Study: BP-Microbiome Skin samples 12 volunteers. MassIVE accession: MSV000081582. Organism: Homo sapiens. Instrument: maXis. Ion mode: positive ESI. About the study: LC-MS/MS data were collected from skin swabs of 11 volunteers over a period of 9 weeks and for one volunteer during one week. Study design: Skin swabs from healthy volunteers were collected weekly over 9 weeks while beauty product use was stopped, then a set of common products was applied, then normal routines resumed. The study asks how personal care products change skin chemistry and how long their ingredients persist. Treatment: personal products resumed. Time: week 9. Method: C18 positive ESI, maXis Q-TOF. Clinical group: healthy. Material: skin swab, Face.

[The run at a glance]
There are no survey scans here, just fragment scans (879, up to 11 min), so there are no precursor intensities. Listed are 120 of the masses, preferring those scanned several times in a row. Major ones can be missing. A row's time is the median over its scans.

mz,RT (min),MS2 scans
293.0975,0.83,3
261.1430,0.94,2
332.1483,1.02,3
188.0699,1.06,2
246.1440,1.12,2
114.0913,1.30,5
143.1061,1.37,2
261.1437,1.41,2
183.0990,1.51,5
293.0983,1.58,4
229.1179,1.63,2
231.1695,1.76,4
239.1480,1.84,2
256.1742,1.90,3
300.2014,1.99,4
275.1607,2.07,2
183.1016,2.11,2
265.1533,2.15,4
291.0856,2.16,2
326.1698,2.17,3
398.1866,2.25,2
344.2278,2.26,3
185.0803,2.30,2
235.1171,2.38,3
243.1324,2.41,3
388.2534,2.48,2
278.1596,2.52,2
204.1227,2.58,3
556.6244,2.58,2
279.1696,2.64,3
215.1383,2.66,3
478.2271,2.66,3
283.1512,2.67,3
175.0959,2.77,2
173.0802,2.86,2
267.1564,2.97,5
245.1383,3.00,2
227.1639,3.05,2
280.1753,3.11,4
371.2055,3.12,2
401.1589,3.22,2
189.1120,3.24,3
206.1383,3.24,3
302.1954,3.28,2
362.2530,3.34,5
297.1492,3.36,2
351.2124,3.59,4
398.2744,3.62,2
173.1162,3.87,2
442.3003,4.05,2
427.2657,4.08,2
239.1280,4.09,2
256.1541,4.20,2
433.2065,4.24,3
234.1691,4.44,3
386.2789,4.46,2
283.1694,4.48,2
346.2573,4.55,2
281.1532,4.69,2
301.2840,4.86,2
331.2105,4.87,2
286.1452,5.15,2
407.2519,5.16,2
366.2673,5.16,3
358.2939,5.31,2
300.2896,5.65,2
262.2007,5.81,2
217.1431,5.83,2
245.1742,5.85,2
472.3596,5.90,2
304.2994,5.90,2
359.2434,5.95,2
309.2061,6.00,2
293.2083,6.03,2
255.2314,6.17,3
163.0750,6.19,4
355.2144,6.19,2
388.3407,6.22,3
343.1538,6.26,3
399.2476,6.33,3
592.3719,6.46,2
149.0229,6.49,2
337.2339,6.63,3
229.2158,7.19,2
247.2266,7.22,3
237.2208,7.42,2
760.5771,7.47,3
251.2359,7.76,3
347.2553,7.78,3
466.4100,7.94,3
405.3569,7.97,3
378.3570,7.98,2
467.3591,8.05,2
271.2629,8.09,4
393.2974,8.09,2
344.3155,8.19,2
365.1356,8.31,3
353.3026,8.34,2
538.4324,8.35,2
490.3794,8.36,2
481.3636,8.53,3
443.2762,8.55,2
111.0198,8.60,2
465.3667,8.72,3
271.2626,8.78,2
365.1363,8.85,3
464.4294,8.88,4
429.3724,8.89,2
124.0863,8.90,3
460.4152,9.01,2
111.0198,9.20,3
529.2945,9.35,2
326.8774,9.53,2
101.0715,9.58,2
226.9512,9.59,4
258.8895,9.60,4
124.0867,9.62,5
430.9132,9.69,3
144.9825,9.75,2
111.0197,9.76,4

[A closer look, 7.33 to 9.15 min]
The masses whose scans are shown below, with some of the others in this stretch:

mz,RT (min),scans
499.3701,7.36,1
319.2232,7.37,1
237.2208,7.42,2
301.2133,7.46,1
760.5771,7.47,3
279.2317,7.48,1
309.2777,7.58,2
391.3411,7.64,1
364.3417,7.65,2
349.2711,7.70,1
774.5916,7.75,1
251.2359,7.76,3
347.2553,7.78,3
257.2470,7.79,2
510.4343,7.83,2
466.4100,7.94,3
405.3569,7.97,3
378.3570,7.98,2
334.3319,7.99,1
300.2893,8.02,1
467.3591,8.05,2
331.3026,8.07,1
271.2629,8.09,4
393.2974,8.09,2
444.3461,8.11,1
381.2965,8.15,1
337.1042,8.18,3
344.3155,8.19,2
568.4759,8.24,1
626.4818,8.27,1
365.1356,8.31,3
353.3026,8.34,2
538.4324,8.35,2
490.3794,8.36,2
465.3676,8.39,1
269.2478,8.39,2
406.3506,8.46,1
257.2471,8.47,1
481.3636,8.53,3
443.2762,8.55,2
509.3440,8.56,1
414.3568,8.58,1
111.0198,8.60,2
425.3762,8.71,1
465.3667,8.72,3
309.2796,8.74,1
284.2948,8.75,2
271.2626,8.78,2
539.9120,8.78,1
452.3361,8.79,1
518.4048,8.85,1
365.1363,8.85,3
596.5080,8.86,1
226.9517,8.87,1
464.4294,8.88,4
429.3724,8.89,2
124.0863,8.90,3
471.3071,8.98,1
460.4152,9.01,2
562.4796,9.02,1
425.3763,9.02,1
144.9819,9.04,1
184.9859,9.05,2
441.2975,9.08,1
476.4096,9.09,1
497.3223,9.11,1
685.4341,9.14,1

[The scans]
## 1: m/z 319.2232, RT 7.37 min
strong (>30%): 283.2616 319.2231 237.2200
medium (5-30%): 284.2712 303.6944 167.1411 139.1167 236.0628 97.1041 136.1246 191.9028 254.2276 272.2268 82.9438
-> Tentative composition C18H32NaO3+. This ion alone may not settle the call. Much of the strong signal is not assigned to this ion.

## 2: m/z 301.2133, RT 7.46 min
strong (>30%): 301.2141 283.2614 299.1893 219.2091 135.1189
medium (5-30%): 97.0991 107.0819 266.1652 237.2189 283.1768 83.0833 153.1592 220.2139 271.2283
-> Tentative composition C18H30NaO2+. This ion alone may not settle the call. Much of the strong signal is not assigned to this ion.

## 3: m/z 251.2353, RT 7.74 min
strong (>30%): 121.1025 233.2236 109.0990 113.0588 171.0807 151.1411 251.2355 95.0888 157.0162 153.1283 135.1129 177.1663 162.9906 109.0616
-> Mass differences fit H2O to 233.2236.

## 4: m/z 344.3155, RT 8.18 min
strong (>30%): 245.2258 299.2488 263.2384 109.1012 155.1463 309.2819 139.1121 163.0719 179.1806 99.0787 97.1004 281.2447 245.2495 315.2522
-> Tentative composition C20H42NO3+. Much of the strong signal is not assigned to this ion.

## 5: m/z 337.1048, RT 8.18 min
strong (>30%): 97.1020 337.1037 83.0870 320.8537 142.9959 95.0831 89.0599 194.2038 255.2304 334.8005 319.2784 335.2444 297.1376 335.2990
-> Tentative composition C18H18NaO5+. This spectrum alone may not be enough to confirm it.

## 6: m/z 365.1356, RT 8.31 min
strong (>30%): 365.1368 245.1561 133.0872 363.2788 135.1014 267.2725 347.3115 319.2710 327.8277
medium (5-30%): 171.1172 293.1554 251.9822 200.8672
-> By mass alone: 171.1172 C13H15+, 135.1014 C6H15O3+.

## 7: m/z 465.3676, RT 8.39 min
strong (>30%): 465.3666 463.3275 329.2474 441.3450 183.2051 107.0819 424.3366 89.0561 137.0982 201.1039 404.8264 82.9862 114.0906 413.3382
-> Tentative composition C30H50NaO2+. This ion alone may not settle the call. Much of the strong signal is not assigned to this ion.

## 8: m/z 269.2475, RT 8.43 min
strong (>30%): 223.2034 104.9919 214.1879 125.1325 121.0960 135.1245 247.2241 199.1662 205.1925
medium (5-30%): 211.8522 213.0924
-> The ion at 135.1245 would be the monomer if this is a proton-bound dimer. By mass alone: 125.1325 C9H17+.

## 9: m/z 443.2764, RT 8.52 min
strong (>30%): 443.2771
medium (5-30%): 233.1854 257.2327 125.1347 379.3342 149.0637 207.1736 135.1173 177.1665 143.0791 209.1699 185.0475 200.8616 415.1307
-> Composition C25H40NaO5+; not identified further. This ion alone may not settle the call.

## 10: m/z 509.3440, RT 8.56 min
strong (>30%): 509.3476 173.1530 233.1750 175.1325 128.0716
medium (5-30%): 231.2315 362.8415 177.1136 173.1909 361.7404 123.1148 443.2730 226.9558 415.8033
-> By mass alone: 173.1909 C11H25O+, 128.0716 C6H10NO2+.

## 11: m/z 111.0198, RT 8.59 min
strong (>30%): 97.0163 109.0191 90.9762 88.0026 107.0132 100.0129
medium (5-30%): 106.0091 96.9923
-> Tentative composition C2H8O3P+. A better scan would help confirm this. Much of the strong signal is not assigned to this ion.

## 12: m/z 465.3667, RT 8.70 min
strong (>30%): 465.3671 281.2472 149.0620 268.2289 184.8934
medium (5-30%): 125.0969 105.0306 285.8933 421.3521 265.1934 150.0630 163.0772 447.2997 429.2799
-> By mass alone: 125.0969 C8H13O+.

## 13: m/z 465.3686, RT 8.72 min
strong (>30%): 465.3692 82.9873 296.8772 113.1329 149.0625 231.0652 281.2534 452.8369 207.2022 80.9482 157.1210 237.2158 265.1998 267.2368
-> By mass alone: 113.1329 C8H17+.

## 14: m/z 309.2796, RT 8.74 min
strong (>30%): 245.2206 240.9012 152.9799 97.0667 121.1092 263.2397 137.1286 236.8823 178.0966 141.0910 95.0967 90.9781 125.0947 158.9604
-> Tentative composition C20H37O2+. Much of the strong signal is not assigned to this ion.

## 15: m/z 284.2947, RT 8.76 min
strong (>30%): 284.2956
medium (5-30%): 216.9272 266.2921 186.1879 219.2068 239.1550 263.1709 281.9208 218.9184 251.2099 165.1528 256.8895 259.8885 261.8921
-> Tentative composition C18H38NO+.

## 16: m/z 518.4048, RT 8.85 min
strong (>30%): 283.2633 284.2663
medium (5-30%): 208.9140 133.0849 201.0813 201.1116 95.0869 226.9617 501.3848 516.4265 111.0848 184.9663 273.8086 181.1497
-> Tentative composition C28H56NO7+. Much of the strong signal is not assigned to this ion.

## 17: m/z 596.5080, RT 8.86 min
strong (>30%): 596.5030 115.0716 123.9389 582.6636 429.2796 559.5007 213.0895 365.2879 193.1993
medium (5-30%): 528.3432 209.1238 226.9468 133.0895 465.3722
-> Composition C32H70NO8+; not identified further. A better scan would help confirm this. Much of the strong signal is not assigned to this ion.

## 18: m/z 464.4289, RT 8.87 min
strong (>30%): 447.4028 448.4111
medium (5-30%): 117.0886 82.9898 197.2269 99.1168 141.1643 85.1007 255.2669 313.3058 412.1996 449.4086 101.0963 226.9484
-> C26H58NO5+; most likely C26H54O5 as [M+NH4]+. No structure assigned. A better scan would help confirm this.
Peaks:
- m/z 85.1007 C6H13+
- m/z 99.1168 C7H15+
- m/z 101.0963 C6H13O+
- m/z 141.1643 C10H21+
- m/z 197.2269 C14H29+
- m/z 255.2669 C17H35O+
- m/z 447.4028 C26H55O5+ (loss of NH3)
Ranked candidates for C26H54O5 [M+NH4]+:
- 2-[2-[2-(2-octadecoxyethoxy)ethoxy]ethoxy]ethanol, CCCCCCCCCCCCCCCCCCOCCOCCOCCOCCO (0.24)
- none of these (0.76)

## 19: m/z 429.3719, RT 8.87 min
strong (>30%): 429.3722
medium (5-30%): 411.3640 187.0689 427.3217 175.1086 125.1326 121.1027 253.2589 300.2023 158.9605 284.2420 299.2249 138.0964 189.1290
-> Tentative composition C29H49O2+.

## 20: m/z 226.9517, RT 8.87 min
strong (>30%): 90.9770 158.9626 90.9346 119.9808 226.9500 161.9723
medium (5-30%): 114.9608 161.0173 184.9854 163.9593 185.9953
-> Likely salt cluster ion. A better scan would help confirm this.

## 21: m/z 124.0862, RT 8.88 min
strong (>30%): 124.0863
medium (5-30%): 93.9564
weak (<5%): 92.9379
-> Composition C6H10N3+; not identified further. A better scan would help confirm this.

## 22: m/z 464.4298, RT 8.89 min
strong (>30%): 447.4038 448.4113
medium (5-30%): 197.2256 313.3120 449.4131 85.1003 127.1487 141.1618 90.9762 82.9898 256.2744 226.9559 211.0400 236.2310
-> Tentative composition C26H58NO5+. A better scan would help confirm this.

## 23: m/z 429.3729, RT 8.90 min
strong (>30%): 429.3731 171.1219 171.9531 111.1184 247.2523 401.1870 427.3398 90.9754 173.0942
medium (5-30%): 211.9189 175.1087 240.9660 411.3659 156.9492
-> Tentative composition C29H49O2+. Much of the strong signal is not assigned to this ion.

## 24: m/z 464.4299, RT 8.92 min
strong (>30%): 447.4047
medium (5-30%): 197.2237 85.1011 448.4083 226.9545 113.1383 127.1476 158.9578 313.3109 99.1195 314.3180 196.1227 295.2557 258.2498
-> Tentative composition C26H58NO5+. A better scan would help confirm this.

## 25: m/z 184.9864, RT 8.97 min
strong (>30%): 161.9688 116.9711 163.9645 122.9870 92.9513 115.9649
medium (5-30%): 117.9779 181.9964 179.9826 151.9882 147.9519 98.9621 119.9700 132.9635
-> Likely inorganic or metal-containing ion. A better scan would help confirm this.

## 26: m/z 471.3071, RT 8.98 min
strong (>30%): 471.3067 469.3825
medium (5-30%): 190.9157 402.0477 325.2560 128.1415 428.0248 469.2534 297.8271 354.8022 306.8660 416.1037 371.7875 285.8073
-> Tentative composition C27H44NaO5+. This ion alone may not settle the call. Much of the strong signal is not assigned to this ion.

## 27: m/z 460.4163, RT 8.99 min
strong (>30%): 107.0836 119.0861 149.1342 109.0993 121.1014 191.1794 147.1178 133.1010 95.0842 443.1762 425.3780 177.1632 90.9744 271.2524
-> Tentative composition C30H54NO2+. Much of the strong signal is not assigned to this ion.

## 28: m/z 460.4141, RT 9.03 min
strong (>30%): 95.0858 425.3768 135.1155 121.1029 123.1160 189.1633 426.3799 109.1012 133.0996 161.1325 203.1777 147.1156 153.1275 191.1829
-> Tentative composition C30H54NO2+.
Peaks:
- m/z 95.0858 C7H11+
- m/z 109.1012 C8H13+
- m/z 123.1160 C9H15+
- m/z 133.0996 C10H13+
- m/z 135.1155 C10H15+
- m/z 147.1156 C11H15+
- m/z 153.1275 C10H17O+
- m/z 161.1325 C12H17+
- m/z 189.1633 C14H21+
- m/z 203.1777 C15H23+
- m/z 425.3768 C30H49O+ (loss of H2O + NH3)

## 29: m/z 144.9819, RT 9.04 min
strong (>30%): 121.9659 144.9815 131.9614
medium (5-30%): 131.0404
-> Tentative composition C5H2N2NaS+. A better scan would help confirm this. Much of the strong signal is not assigned to this ion.

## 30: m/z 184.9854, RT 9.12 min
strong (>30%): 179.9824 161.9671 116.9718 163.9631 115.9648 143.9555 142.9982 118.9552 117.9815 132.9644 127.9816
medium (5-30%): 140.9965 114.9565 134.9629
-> Likely inorganic or metal-containing ion. A better scan would help confirm this.

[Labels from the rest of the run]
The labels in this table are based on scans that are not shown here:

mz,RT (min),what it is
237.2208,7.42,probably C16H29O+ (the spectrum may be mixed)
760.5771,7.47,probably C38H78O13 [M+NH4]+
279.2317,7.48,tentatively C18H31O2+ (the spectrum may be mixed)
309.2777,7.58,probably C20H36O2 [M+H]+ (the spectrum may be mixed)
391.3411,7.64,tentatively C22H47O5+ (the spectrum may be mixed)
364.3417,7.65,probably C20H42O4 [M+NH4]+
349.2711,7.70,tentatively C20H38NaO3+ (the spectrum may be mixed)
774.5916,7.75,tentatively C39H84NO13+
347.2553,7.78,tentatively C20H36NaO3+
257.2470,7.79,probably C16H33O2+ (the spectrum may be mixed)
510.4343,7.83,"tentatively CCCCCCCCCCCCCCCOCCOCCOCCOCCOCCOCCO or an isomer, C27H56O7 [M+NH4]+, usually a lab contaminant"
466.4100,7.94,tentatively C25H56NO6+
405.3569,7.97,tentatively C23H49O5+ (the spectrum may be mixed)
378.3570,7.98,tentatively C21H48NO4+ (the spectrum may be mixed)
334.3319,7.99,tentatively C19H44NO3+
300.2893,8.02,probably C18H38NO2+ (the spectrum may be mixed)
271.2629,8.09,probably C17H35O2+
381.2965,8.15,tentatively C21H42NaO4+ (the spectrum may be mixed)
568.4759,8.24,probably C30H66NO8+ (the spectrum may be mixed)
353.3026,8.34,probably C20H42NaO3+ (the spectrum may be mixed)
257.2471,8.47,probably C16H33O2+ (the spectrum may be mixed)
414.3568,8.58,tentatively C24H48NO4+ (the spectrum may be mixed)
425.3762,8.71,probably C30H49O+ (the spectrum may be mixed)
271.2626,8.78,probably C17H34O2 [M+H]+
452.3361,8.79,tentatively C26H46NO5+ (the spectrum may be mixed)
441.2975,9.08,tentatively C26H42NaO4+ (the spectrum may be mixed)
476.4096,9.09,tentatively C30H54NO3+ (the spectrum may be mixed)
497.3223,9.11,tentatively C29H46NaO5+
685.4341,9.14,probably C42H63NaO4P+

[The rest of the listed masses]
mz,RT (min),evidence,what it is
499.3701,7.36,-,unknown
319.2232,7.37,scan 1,tentatively C18H32NaO3+ (the spectrum may be mixed)
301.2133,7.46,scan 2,tentatively C18H30NaO2+ (the spectrum may be mixed)
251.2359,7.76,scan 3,unknown
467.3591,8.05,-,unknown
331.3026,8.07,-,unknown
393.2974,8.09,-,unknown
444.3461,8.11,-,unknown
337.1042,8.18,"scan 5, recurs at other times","tentatively C18H18NaO5+ (perhaps background, or a peak's tail)"
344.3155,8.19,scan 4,tentatively C20H42NO3+ (the spectrum may be mixed)
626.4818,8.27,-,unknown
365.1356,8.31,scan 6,unknown
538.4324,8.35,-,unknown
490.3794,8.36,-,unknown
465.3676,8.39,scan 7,tentatively C30H50NaO2+ (the spectrum may be mixed)
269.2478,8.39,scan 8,unknown
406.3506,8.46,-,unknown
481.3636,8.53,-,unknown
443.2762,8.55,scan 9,probably C25H40NaO5+
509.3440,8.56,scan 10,unknown
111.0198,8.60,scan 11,tentatively C2H8O3P+ (the spectrum may be mixed)
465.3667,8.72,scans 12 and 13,unknown
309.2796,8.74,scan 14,tentatively C20H37O2+ (the spectrum may be mixed)
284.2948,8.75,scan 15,tentatively C18H38NO+
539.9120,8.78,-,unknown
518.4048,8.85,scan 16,tentatively C28H56NO7+ (the spectrum may be mixed)
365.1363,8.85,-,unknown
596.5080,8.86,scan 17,probably C32H70NO8+ (the spectrum may be mixed)
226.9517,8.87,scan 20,probably a salt cluster ion
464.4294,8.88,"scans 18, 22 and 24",probably C26H54O5 [M+NH4]+
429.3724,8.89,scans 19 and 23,tentatively C29H49O2+
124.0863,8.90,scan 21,probably C6H10N3+
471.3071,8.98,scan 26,tentatively C27H44NaO5+ (the spectrum may be mixed)
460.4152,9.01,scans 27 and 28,tentatively C30H54NO2+ (the spectrum may be mixed)
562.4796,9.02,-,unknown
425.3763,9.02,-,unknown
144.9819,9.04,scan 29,tentatively C5H2N2NaS+ (the spectrum may be mixed)
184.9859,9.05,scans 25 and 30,probably an inorganic or metal-containing ion